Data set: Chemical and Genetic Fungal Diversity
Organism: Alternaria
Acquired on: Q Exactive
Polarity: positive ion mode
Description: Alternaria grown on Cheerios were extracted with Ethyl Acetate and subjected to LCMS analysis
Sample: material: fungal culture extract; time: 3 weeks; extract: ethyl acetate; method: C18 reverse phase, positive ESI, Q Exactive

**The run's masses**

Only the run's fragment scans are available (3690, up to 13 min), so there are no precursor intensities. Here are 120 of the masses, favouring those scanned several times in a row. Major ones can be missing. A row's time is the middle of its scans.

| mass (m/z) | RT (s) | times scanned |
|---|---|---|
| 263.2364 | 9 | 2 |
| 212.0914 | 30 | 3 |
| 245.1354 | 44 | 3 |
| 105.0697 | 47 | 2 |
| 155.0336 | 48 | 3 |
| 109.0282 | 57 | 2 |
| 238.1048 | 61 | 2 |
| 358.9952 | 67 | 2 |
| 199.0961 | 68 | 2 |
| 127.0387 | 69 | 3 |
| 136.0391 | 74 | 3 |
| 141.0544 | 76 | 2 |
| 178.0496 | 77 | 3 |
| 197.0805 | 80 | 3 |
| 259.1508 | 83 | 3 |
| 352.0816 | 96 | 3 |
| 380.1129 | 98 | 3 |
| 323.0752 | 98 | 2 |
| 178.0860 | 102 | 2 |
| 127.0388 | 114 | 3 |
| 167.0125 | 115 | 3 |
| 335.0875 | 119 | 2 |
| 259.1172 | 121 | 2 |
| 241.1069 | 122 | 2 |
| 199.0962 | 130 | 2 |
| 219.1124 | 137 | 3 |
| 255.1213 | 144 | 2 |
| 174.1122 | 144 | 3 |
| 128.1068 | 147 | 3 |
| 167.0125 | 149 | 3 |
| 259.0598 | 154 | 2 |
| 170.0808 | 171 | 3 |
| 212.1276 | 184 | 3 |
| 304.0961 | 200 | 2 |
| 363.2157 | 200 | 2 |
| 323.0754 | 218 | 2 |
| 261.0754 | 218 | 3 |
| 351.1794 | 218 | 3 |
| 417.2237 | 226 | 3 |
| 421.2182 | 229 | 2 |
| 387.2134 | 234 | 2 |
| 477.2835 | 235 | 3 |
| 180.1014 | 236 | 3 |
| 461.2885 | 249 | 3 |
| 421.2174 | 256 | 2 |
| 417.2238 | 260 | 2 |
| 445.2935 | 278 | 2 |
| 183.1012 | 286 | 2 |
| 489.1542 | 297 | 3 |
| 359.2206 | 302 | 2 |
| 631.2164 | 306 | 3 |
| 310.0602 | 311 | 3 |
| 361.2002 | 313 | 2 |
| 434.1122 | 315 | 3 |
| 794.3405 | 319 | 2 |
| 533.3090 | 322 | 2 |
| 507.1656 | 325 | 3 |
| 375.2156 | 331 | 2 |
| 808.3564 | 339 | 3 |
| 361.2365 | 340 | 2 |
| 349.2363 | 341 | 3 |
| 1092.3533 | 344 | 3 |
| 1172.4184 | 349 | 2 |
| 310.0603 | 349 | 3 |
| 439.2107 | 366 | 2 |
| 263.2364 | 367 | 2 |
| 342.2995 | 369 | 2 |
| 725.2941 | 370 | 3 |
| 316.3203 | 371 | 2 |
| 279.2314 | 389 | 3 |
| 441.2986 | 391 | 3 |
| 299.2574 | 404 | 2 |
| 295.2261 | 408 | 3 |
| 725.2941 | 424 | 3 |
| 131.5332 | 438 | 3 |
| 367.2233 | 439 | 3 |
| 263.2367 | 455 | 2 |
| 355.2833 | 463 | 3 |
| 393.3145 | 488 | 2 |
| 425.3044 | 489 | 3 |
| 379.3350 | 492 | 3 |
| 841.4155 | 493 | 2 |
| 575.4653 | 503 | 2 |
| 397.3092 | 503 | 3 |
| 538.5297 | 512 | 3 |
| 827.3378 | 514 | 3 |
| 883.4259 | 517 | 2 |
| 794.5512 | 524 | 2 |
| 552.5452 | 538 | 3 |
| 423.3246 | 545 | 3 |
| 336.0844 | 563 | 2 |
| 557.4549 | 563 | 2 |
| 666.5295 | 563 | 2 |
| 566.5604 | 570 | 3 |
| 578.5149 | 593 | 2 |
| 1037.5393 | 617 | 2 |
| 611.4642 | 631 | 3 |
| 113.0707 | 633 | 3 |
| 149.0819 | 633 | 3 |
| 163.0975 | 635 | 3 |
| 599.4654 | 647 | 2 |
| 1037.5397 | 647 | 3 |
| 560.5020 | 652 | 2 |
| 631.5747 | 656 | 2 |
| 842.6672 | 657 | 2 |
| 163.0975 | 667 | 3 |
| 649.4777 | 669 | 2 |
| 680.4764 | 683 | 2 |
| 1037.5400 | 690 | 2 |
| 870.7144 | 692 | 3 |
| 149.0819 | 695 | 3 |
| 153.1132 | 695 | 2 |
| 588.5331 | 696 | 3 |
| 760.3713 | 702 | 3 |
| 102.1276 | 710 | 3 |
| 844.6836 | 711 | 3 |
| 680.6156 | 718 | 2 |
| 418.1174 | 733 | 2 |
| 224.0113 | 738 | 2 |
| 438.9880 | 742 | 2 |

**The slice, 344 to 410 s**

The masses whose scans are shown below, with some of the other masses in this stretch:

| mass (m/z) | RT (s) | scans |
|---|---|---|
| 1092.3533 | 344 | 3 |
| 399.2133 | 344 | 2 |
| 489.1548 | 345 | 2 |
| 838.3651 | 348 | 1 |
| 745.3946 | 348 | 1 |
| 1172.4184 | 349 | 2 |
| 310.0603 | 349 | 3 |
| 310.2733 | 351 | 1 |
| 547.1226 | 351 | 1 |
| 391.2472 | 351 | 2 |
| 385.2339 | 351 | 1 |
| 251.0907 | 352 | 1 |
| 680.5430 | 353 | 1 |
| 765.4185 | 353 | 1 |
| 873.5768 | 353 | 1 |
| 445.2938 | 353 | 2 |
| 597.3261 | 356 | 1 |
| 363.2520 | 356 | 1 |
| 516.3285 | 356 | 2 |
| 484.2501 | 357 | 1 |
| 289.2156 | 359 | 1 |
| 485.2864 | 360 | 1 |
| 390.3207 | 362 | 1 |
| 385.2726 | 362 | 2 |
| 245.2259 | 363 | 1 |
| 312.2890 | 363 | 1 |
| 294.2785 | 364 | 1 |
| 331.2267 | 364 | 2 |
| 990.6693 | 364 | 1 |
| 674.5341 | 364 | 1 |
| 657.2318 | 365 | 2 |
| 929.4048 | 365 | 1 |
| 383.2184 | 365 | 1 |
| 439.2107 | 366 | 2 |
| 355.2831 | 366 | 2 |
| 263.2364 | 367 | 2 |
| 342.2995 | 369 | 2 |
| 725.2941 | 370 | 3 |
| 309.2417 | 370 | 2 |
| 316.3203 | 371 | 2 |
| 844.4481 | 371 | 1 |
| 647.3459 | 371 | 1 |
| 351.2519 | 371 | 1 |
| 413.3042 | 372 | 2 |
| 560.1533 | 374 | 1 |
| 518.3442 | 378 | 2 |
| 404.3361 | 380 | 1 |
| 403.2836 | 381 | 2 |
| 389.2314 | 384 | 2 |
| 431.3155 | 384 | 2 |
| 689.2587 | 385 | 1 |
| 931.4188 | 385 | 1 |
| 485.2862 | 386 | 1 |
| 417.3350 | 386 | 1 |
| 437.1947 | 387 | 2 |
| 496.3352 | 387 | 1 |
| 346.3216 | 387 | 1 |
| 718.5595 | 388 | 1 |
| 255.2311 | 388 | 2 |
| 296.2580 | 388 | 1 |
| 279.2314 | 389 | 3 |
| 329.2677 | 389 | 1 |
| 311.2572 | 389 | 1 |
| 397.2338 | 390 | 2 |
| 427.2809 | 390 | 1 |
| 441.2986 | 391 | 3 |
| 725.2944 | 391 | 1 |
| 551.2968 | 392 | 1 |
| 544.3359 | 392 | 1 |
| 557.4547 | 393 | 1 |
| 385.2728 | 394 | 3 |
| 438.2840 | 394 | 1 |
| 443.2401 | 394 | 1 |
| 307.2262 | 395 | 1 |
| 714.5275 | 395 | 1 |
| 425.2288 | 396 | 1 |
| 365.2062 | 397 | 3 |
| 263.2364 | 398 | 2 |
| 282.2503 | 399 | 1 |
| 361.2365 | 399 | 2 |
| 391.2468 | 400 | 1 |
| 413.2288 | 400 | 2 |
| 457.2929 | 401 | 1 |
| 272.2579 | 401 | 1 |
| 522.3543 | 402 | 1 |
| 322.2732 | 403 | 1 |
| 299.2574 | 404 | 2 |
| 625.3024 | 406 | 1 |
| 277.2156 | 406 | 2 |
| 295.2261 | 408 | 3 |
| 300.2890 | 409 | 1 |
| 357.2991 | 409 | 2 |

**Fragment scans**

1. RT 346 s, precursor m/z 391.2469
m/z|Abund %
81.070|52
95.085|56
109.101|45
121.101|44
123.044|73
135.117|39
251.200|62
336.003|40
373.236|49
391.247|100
The ion is C23H35O5+. Class: Prenol lipids.
Peak formulas, by exact mass: 391.247: C23H35O5+ (precursor); 373.236: C23H33O4+ loss of H2O; 251.200: C16H27O2+; 135.117: C10H15+; 123.044: C7H7O2+; 109.101: C8H13+; 95.085: C7H11+; 81.070: C6H9+

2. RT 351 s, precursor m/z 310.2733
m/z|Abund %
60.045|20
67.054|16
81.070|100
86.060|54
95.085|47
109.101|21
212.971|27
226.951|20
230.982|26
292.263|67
The ion is C19H36NO2+.
Peak formulas, by exact mass: 292.263: C19H34NO+ loss of H2O; 109.101: C8H13+; 95.085: C7H11+; 86.060: C4H8NO+; 81.070: C6H9+; 67.054: C5H7+; 60.045: C2H6NO+

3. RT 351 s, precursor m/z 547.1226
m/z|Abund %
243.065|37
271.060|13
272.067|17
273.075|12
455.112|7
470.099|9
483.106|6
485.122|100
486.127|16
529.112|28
Best ion formula, uncertain: C29H23O11+.
Peak formulas, by exact mass: 529.112: C29H21O10+ loss of H2O; 485.122: C28H21O8+ loss of CH2O3; 483.106: C28H19O8+ loss of CH2O2 + H2O; 455.112: C27H19O7+ loss of C2H4O4; 273.075: C15H13O5+; 272.067: C15H12O5+•; 271.060: C15H11O5+; 243.065: C14H11O4+

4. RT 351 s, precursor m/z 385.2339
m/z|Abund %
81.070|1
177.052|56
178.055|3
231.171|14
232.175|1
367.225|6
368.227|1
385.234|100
Likely formula C22H34O4 ([M+Na]+, ion C22H34NaO4+). Class: Prenol lipids.
Peak formulas, by exact mass: 385.234: C22H34NaO4+ (precursor); 367.225: C22H32NaO3+ loss of H2O; 231.171: C14H24NaO+; 177.052: C8H10NaO3+
Candidates for C22H34O4 [M+Na]+, with the chance of each: Bicycloalternarene 5, COC1CCC(=O)C(CC2C(C(C)=CCC=C(C)C)CCC2(C)O)=C1O, p=7%; Tricycloalternarene 11b, COC1CCC2=C(CC3C(C(C)CCCC(C)CO)=CCC3(C)O2)C1=O, p=5%; Tricycloalternarene 11a, COC1CCC(=O)C2=C1OC1(C)CC=C(C(C)CCCC(C)CO)C1C2, p=3%; other, p=85%

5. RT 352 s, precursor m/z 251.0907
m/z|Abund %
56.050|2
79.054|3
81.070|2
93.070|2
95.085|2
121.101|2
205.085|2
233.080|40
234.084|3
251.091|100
[M+H]+ of C13H14O5; best candidate, uncertain: Citrinin, CC1=C2C(=COC(C)C2C)C(=O)C(C(=O)O)=C1O. Class: Benzopyrans.
Peak formulas, by exact mass: 251.091: C13H15O5+ (precursor); 233.080: C13H13O4+ loss of H2O; 205.085: C12H13O3+ loss of CH2O2; 95.085: C7H11+; 93.070: C7H9+; 81.070: C6H9+; 79.054: C6H7+
Candidates for C13H14O5 [M+H]+, with the chance of each: Citrinin, CC1=C2C(=COC(C)C2C)C(=O)C(C(=O)O)=C1O, p=66%; other, p=34%

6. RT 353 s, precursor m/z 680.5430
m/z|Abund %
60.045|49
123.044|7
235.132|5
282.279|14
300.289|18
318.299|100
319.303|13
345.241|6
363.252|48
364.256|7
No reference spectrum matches. Candidate ion formulas, none certain: C40H74NO7+, score 0.43. Low-mass fragments fit 123.044 C7H7O2+, 60.045 C2H6NO+.

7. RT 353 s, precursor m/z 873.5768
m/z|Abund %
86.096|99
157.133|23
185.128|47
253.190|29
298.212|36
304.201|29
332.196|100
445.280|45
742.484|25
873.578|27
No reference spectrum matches. Formula: undetermined. Low-mass fragments fit 157.133 C8H17N2O+, 86.096 C5H12N+. Often a marker: 86.096 (leucine or isoleucine immonium); isomers are possible.

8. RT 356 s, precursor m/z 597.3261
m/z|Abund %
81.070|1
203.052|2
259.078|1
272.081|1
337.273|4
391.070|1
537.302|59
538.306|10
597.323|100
Likely formula C29H50O11 ([M+Na]+, ion C29H50NaO11+).
Peak formulas, by exact mass: 597.323: C29H50NaO11+ (precursor); 537.302: C27H46NaO9+ loss of C2H4O2; 337.273: C21H37O3+

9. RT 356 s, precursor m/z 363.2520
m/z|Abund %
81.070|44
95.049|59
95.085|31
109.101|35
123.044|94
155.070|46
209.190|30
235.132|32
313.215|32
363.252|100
Elutes with scan 4, and together they fit one molecule, C22H34O4, as [M+Na]+ there and [M+H]+ here. That would make the ion C22H35O4+.
Peak formulas, by exact mass: 363.252: C22H35O4+ (precursor); 313.215: C21H29O2+; 235.132: C14H19O3+; 209.190: C14H25O+; 155.070: C8H11O3+; 123.044: C7H7O2+; 109.101: C8H13+; 95.085: C7H11+; 95.049: C6H7O+; 81.070: C6H9+

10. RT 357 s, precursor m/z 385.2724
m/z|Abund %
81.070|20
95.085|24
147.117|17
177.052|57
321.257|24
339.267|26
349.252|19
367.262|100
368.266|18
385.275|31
The ion is C25H37O3+.
Peak formulas, by exact mass: 385.275: C25H37O3+ (precursor); 367.262: C25H35O2+ loss of H2O; 349.252: C25H33O+ loss of 2 H2O; 339.267: C24H35O+ loss of CH2O2; 321.257: C24H33+ loss of CH2O2 + H2O; 147.117: C11H15+; 95.085: C7H11+; 81.070: C6H9+

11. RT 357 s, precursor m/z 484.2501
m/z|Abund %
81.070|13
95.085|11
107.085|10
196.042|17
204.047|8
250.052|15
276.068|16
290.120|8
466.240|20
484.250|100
Best ion formula, uncertain: C28H38NO4S+.
Peak formulas, by exact mass: 484.250: C28H38NO4S+ (precursor); 466.240: C28H36NO3S+ loss of H2O; 290.120: C16H20NO2S+; 276.068: C14H14NO3S+; 250.052: C12H12NO3S+; 204.047: C11H10NOS+; 196.042: C9H10NO2S+; 107.085: C8H11+; 95.085: C7H11+; 81.070: C6H9+

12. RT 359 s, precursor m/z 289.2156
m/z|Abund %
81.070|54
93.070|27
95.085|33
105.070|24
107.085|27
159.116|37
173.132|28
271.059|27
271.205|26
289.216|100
The ion is C19H29O2+.
Peak formulas, by exact mass: 289.216: C19H29O2+ (precursor); 271.205: C19H27O+ loss of H2O; 173.132: C13H17+; 159.116: C12H15+; 107.085: C8H11+; 105.070: C8H9+; 95.085: C7H11+; 93.070: C7H9+; 81.070: C6H9+

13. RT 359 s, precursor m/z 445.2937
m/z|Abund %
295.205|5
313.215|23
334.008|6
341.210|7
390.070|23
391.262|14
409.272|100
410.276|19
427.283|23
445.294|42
The ion is C27H41O5+.
Peak formulas, by exact mass: 445.294: C27H41O5+ (precursor); 427.283: C27H39O4+ loss of H2O; 409.272: C27H37O3+ loss of 2 H2O; 391.262: C27H35O2+ loss of 3 H2O; 341.210: C22H29O3+; 313.215: C21H29O2+; 295.205: C21H27O+

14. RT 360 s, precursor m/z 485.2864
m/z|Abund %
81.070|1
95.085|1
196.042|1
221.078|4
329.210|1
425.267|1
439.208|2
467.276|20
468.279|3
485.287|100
Likely formula C27H42O6 ([M+Na]+, ion C27H42NaO6+). Class: Steroids and steroid derivatives.
Peak formulas, by exact mass: 485.287: C27H42NaO6+ (precursor); 467.276: C27H40NaO5+ loss of H2O; 329.210: C21H29O3+; 221.078: C10H14NaO4+; 95.085: C7H11+; 81.070: C6H9+
Candidates for C27H42O6 [M+Na]+, with the chance of each: 3-dehydroecdysone, CC(C(O)CCC(C)(C)O)C1CCC2(O)C3=CC(=O)C4CC(=O)C(O)CC4(C)C3CCC12C, p=15%; Podecdysone B, CC(C)(O)CCC(O)C(C)(O)C1CC=C2C3=C(CCC21C)C1(C)CC(O)C(O)CC1C(=O)C3, p=7%; shidasterone, CC1(C)CCC(C(C)(O)C2CCC3(O)C4=CC(=O)C5CC(O)C(O)CC5(C)C4CCC23C)O1, p=6%; other, p=72%

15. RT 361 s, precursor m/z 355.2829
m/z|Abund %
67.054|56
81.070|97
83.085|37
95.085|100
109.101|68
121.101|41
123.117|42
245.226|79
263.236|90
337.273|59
The ion is C21H39O4+.
Peak formulas, by exact mass: 337.273: C21H37O3+ loss of H2O; 263.236: C18H31O+ loss of C3H8O3; 245.226: C18H29+; 123.117: C9H15+; 109.101: C8H13+; 95.085: C7H11+; 83.085: C6H11+; 81.070: C6H9+; 67.054: C5H7+

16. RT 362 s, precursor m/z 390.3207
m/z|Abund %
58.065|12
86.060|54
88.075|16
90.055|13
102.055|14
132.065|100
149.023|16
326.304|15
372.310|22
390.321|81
Likely formula C21H43NO5 ([M+H]+, ion C21H44NO5+).
Peak formulas, by exact mass: 390.321: C21H44NO5+ (precursor); 372.310: C21H42NO4+ loss of H2O; 326.304: C20H40NO2+ loss of CH2O2 + H2O; 132.065: C5H10NO3+; 102.055: C4H8NO2+; 90.055: C3H8NO2+; 88.075: C4H10NO+; 86.060: C4H8NO+; 58.065: C3H8N+

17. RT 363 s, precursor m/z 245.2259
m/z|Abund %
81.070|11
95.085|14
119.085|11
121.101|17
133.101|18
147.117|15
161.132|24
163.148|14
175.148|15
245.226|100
The ion is C18H29+.
Peak formulas, by exact mass: 245.226: C18H29+ (precursor); 175.148: C13H19+ loss of C5H10; 163.148: C12H19+ loss of C6H10; 161.132: C12H17+ loss of C6H12; 147.117: C11H15+ loss of C7H14; 133.101: C10H13+; 119.085: C9H11+; 95.085: C7H11+; 81.070: C6H9+

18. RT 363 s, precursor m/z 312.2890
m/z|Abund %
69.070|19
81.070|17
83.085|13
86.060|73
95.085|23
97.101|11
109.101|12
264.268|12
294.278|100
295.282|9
The ion is C19H38NO2+.
Peak formulas, by exact mass: 294.278: C19H36NO+ loss of H2O; 264.268: C18H34N+ loss of CH4O2; 109.101: C8H13+; 97.101: C7H13+; 95.085: C7H11+; 86.060: C4H8NO+; 83.085: C6H11+; 81.070: C6H9+; 69.070: C5H9+

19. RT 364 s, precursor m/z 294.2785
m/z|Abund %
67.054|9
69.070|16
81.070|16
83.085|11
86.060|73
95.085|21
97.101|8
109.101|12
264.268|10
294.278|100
The ion is C19H36NO+.
Peak formulas, by exact mass: 294.278: C19H36NO+ (precursor); 264.268: C18H34N+ loss of CH2O; 109.101: C8H13+; 97.101: C7H13+; 95.085: C7H11+; 86.060: C4H8NO+; 83.085: C6H11+; 81.070: C6H9+; 69.070: C5H9+; 67.054: C5H7+

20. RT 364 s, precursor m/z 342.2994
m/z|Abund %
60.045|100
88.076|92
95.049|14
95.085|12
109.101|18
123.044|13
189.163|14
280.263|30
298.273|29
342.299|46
Best ion formula, uncertain: C20H40NO3+.
Peak formulas, by exact mass: 342.299: C20H40NO3+ (precursor); 298.273: C18H36NO2+ loss of C2H4O; 280.263: C18H34NO+ loss of C2H6O2; 123.044: C7H7O2+; 109.101: C8H13+; 95.085: C7H11+; 95.049: C6H7O+; 88.076: C4H10NO+; 60.045: C2H6NO+

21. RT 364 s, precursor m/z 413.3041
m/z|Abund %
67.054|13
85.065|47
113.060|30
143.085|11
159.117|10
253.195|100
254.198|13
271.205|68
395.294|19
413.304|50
The ion is C27H41O3+. Class: Steroids and steroid derivatives.
Peak formulas, by exact mass: 413.304: C27H41O3+ (precursor); 395.294: C27H39O2+ loss of H2O; 271.205: C19H27O+; 253.195: C19H25+; 159.117: C12H15+; 143.085: C11H11+; 113.060: C6H9O2+; 85.065: C5H9O+; 67.054: C5H7+

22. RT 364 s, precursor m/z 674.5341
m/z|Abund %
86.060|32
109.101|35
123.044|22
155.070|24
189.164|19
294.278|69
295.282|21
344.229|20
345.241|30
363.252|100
Best ion formula, uncertain: C41H72NO6+.
Peak formulas, by exact mass: 363.252: C22H35O4+; 345.241: C22H33O3+; 294.278: C19H36NO+; 189.164: C14H21+; 155.070: C8H11O3+; 123.044: C7H7O2+; 109.101: C8H13+

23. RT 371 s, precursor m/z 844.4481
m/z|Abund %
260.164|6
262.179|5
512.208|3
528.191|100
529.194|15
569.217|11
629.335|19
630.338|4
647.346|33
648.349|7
Best ion formula, uncertain: C47H58N9O6+.
Peak formulas, by exact mass: 569.217: C35H29N4O4+; 528.191: C33H26N3O4+; 262.179: C16H24NO2+; 260.164: C16H22NO2+
Candidates for C47H57N9O6 [M+H]+, with the chance of each: COC(=O)NC(C(=O)N1CCCC1c1ncc(-c2ccc3cc(-c4cc5nc(C6CCCN6C(=O)C(NC(=O)OC)C6CCCCC6)[nH]c5cn4)ccc3c2)[nH]1)C1CCCCC1, p=10%; COC(=O)NC(C(=O)N1CCCC1c1ncc(-c2ccc3cc(-c4ccc5nc(C6CCCN6C(=O)C(NC(=O)OC)C6CCCCC6)[nH]c5c4)ncc3c2)[nH]1)C1CCCCC1, p=9%; COC(=O)NC(C(=O)N1CCCC1c1ncc(-c2ccc3nc(-c4ccc5nc(C6CCCN6C(=O)C(NC(=O)OC)C6CCCCC6)[nH]c5c4)ccc3c2)[nH]1)C1CCCCC1, p=8%; COC(=O)NC(C(=O)N1CCCC1c1ncc(-c2ccc3cc(-c4ccc5[nH]c(C6CCCN6C(=O)C(NC(=O)OC)C6CCCCC6)nc5n4)ccc3c2)[nH]1)C1CCCCC1, p=7%; COC(=O)NC(C(=O)N1CCCC1c1ncc(-c2ccc3cc(-c4cnc5nc(C6CCCN6C(=O)C(NC(=O)OC)C6CCCCC6)[nH]c5c4)ccc3c2)[nH]1)C1CCCCC1, p=4%; other, p=62%

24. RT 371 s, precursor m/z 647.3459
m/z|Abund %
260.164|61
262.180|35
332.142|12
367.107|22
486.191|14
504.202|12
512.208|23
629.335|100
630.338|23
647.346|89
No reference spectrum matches. Formula: undetermined. Mass differences fit H2O to 629.335.

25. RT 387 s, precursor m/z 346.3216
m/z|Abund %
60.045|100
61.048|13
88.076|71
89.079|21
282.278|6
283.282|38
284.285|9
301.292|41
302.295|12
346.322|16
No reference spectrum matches. Formula: undetermined. Low-mass fragments fit 88.076 C4H10NO+, 60.045 C2H6NO+.

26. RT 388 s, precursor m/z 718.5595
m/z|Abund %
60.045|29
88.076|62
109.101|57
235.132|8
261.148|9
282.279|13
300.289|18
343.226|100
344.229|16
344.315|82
Level 4: C43H75NO7 | [M+H]+.
Peak formulas, by exact mass: 344.315: C20H42NO3+; 343.226: C22H31O3+; 300.289: C18H38NO2+; 282.279: C18H36NO+; 261.148: C16H21O3+; 235.132: C14H19O3+; 109.101: C8H13+; 88.076: C4H10NO+; 60.045: C2H6NO+

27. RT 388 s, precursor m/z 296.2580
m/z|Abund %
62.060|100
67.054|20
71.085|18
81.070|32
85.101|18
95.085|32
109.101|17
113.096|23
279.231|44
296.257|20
N-acylethanolamine; NAE 16:2; C18H33NO2; [M+H]+.
Peak formulas, by exact mass: 296.257: C18H34NO2+ (precursor); 279.231: C18H31O2+ loss of NH3; 113.096: C7H13O+; 109.101: C8H13+; 95.085: C7H11+; 85.101: C6H13+; 81.070: C6H9+; 71.085: C5H11+; 67.054: C5H7+; 62.060: C2H8NO+

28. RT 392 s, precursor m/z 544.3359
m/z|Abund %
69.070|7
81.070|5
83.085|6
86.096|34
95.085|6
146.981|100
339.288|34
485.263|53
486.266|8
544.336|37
[M+Na]+ of LPC 18:1, C26H52NO7P.
Peak formulas, by exact mass: 544.336: C26H52NNaO7P+ (precursor); 485.263: C23H43NaO7P+ loss of C3H9N; 339.288: C21H39O3+; 146.981: C2H5NaO4P+; 95.085: C7H11+; 86.096: C5H12N+; 83.085: C6H11+; 81.070: C6H9+; 69.070: C5H9+

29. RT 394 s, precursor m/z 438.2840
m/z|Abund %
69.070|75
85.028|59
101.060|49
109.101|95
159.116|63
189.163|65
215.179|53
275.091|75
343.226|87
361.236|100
Best ion formula, uncertain: C24H40NO6+.
Peak formulas, by exact mass: 361.236: C22H33O4+ loss of C2H7NO2; 343.226: C22H31O3+; 215.179: C16H23+; 189.163: C14H21+; 159.116: C12H15+; 109.101: C8H13+; 101.060: C5H9O2+; 85.028: C4H5O2+; 69.070: C5H9+

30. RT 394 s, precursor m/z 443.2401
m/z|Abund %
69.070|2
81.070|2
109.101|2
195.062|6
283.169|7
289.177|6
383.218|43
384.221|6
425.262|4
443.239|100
Likely formula C24H36O6 ([M+Na]+, ion C24H36NaO6+).
Peak formulas, by exact mass: 443.239: C24H36NaO6+ (precursor); 383.218: C22H32NaO4+ loss of C2H4O2; 289.177: C16H26NaO3+; 283.169: C19H23O2+; 195.062: C8H12NaO4+; 109.101: C8H13+; 81.070: C6H9+; 69.070: C5H9+

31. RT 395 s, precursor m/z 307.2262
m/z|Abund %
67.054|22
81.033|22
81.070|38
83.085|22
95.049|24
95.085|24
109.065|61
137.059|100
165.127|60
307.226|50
The ion is C19H31O3+.
Peak formulas, by exact mass: 307.226: C19H31O3+ (precursor); 165.127: C11H17O+; 137.059: C8H9O2+; 109.065: C7H9O+; 95.085: C7H11+; 95.049: C6H7O+; 83.085: C6H11+; 81.070: C6H9+; 81.033: C5H5O+; 67.054: C5H7+

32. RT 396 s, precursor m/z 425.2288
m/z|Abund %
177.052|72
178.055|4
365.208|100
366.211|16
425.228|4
Likely formula C24H34O5 ([M+Na]+, ion C24H34NaO5+).
Peak formulas, by exact mass: 425.228: C24H34NaO5+ (precursor); 365.208: C22H30NaO3+ loss of C2H4O2; 177.052: C8H10NaO3+

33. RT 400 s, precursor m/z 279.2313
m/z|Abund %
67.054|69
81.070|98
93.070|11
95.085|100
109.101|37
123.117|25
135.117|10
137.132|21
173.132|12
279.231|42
Elutes with scan 27, and together they fit one molecule, C18H33NO2, as [M+H]+ there and [M+H-NH3]+ here. That would make the ion C18H31O2+.
Peak formulas, by exact mass: 279.231: C18H31O2+ (precursor); 137.132: C10H17+; 135.117: C10H15+; 123.117: C9H15+; 109.101: C8H13+; 95.085: C7H11+; 93.070: C7H9+; 81.070: C6H9+; 67.054: C5H7+

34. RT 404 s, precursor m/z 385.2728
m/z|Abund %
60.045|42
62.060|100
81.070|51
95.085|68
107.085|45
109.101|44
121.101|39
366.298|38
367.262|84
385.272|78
The ion is C25H37O3+.
Peak formulas, by exact mass: 385.272: C25H37O3+ (precursor); 367.262: C25H35O2+ loss of H2O; 109.101: C8H13+; 107.085: C8H11+; 95.085: C7H11+; 81.070: C6H9+

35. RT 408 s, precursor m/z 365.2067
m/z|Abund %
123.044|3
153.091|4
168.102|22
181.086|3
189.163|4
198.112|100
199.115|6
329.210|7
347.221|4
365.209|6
Best ion formula, uncertain: C22H30NaO3+. Another ion of the same compound would help confirm this. Some main peaks are unassigned, so the spectrum may be mixed.

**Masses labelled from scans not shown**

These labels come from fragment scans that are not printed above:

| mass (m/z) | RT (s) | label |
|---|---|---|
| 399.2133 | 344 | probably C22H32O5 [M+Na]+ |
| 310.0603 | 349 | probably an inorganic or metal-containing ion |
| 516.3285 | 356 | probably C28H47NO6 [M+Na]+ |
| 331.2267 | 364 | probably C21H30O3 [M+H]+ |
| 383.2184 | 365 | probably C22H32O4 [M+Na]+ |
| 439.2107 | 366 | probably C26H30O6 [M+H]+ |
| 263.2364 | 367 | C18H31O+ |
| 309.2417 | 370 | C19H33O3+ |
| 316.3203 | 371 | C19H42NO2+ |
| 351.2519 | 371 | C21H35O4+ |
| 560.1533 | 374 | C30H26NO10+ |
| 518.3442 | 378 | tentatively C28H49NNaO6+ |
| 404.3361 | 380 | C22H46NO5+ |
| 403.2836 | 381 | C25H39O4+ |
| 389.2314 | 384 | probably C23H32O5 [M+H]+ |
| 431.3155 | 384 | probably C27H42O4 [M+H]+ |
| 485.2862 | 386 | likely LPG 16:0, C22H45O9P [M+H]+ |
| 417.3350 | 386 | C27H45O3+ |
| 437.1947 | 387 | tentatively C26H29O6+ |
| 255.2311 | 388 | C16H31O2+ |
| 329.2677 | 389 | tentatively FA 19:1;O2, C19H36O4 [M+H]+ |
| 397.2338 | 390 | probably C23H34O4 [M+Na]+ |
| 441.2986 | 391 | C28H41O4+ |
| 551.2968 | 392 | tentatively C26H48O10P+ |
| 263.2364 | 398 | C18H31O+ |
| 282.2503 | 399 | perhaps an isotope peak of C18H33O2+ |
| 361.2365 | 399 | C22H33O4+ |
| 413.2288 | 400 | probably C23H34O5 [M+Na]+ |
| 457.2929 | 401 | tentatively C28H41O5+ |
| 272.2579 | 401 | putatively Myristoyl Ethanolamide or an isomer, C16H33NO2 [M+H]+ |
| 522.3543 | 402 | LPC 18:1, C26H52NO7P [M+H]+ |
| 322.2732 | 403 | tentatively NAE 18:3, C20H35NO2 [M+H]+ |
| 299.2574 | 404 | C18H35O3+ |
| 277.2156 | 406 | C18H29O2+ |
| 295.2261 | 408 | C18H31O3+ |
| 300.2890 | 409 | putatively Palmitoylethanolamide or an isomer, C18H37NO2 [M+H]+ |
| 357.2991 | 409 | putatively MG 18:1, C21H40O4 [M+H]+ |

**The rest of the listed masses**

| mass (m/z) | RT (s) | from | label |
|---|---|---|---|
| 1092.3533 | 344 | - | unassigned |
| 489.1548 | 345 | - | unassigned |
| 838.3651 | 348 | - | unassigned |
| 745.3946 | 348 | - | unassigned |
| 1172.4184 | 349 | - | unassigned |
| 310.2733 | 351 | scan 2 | C19H36NO2+ |
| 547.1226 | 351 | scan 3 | tentatively C29H23O11+ |
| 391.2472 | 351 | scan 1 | C23H35O5+ |
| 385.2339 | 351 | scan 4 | probably C22H34O4 [M+Na]+ |
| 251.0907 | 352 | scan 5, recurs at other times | tentatively Citrinin, C13H14O5 [M+H]+ (perhaps background, or a peak's tail) |
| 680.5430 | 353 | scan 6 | unassigned |
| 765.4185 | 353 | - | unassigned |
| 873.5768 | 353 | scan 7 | unassigned |
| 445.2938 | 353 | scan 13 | C27H41O5+ |
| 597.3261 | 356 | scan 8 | probably C29H50O11 [M+Na]+ |
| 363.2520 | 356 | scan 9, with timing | probably [M+H]+ of the molecule that gives 385.2339 (C22H34O4) |
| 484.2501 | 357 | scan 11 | tentatively C28H38NO4S+ |
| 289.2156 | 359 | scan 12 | C19H29O2+ |
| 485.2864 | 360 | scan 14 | probably C27H42O6 [M+Na]+ |
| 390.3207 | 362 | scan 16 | probably C21H43NO5 [M+H]+ |
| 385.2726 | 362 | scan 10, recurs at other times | C25H37O3+ (perhaps background, or a peak's tail) |
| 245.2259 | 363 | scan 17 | C18H29+ |
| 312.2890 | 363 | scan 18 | C19H38NO2+ |
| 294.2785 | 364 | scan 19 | C19H36NO+ |
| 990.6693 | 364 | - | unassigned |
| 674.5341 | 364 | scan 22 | tentatively C41H72NO6+ |
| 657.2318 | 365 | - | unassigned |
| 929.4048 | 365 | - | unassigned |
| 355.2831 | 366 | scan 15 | C21H39O4+ |
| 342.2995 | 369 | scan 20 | tentatively C20H40NO3+ |
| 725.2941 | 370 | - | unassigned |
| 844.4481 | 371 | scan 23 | tentatively C47H58N9O6+ |
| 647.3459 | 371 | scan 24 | unassigned |
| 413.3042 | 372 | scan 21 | C27H41O3+ |
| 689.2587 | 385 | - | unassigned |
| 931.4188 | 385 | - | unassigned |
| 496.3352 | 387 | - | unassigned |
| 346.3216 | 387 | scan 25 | unassigned |
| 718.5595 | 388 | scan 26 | probably C43H75NO7 [M+H]+ |
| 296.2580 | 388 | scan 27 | NAE 16:2, C18H33NO2 [M+H]+ |
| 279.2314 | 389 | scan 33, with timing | probably [M+H-NH3]+ of the molecule that gives 296.2580 (NAE 16:2) |
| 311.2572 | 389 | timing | probably [M+H-H2O]+ of the molecule that gives 329.2677 (tentatively FA 19:1;O2) |
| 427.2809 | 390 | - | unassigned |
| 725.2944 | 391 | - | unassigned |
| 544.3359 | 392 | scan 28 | LPC 18:1, C26H52NO7P [M+Na]+ |
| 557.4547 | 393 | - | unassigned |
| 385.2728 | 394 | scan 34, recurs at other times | C25H37O3+ (perhaps background, or a peak's tail) |
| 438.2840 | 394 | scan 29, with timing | probably [M+NH4]+ of the molecule that gives 443.2401 (C24H36O6) |
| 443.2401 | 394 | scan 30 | probably C24H36O6 [M+Na]+ |
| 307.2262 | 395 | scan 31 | C19H31O3+ |
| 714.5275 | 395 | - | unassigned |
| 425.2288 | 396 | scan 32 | probably C24H34O5 [M+Na]+ |
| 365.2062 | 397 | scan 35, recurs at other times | tentatively C22H30NaO3+ (the spectrum may be mixed) (perhaps background, or a peak's tail) |
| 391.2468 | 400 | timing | probably [M+H]+ of the molecule that gives 413.2288 (C23H34O5) |
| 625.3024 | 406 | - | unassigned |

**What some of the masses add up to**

- At 351 s, 2 masses probably come from one molecule, C22H34O4: 385.2339 [M+Na]+ and 363.2520 [M+H]+.
- At 388 s, 2 masses probably come from one molecule, NAE 16:2 (C18H33NO2): 296.2580 [M+H]+ and 279.2314 [M+H-NH3]+.
- At 389 s, 2 masses probably come from one molecule, tentatively FA 19:1;O2 (C19H36O4): 329.2677 [M+H]+ and 311.2572 [M+H-H2O]+.
- At 394 s, 2 masses probably come from one molecule, C24H36O6: 443.2401 [M+Na]+ and 438.2840 [M+NH4]+.
- At 400 s, 2 masses probably come from one molecule, C23H34O5: 413.2288 [M+Na]+ and 391.2468 [M+H]+.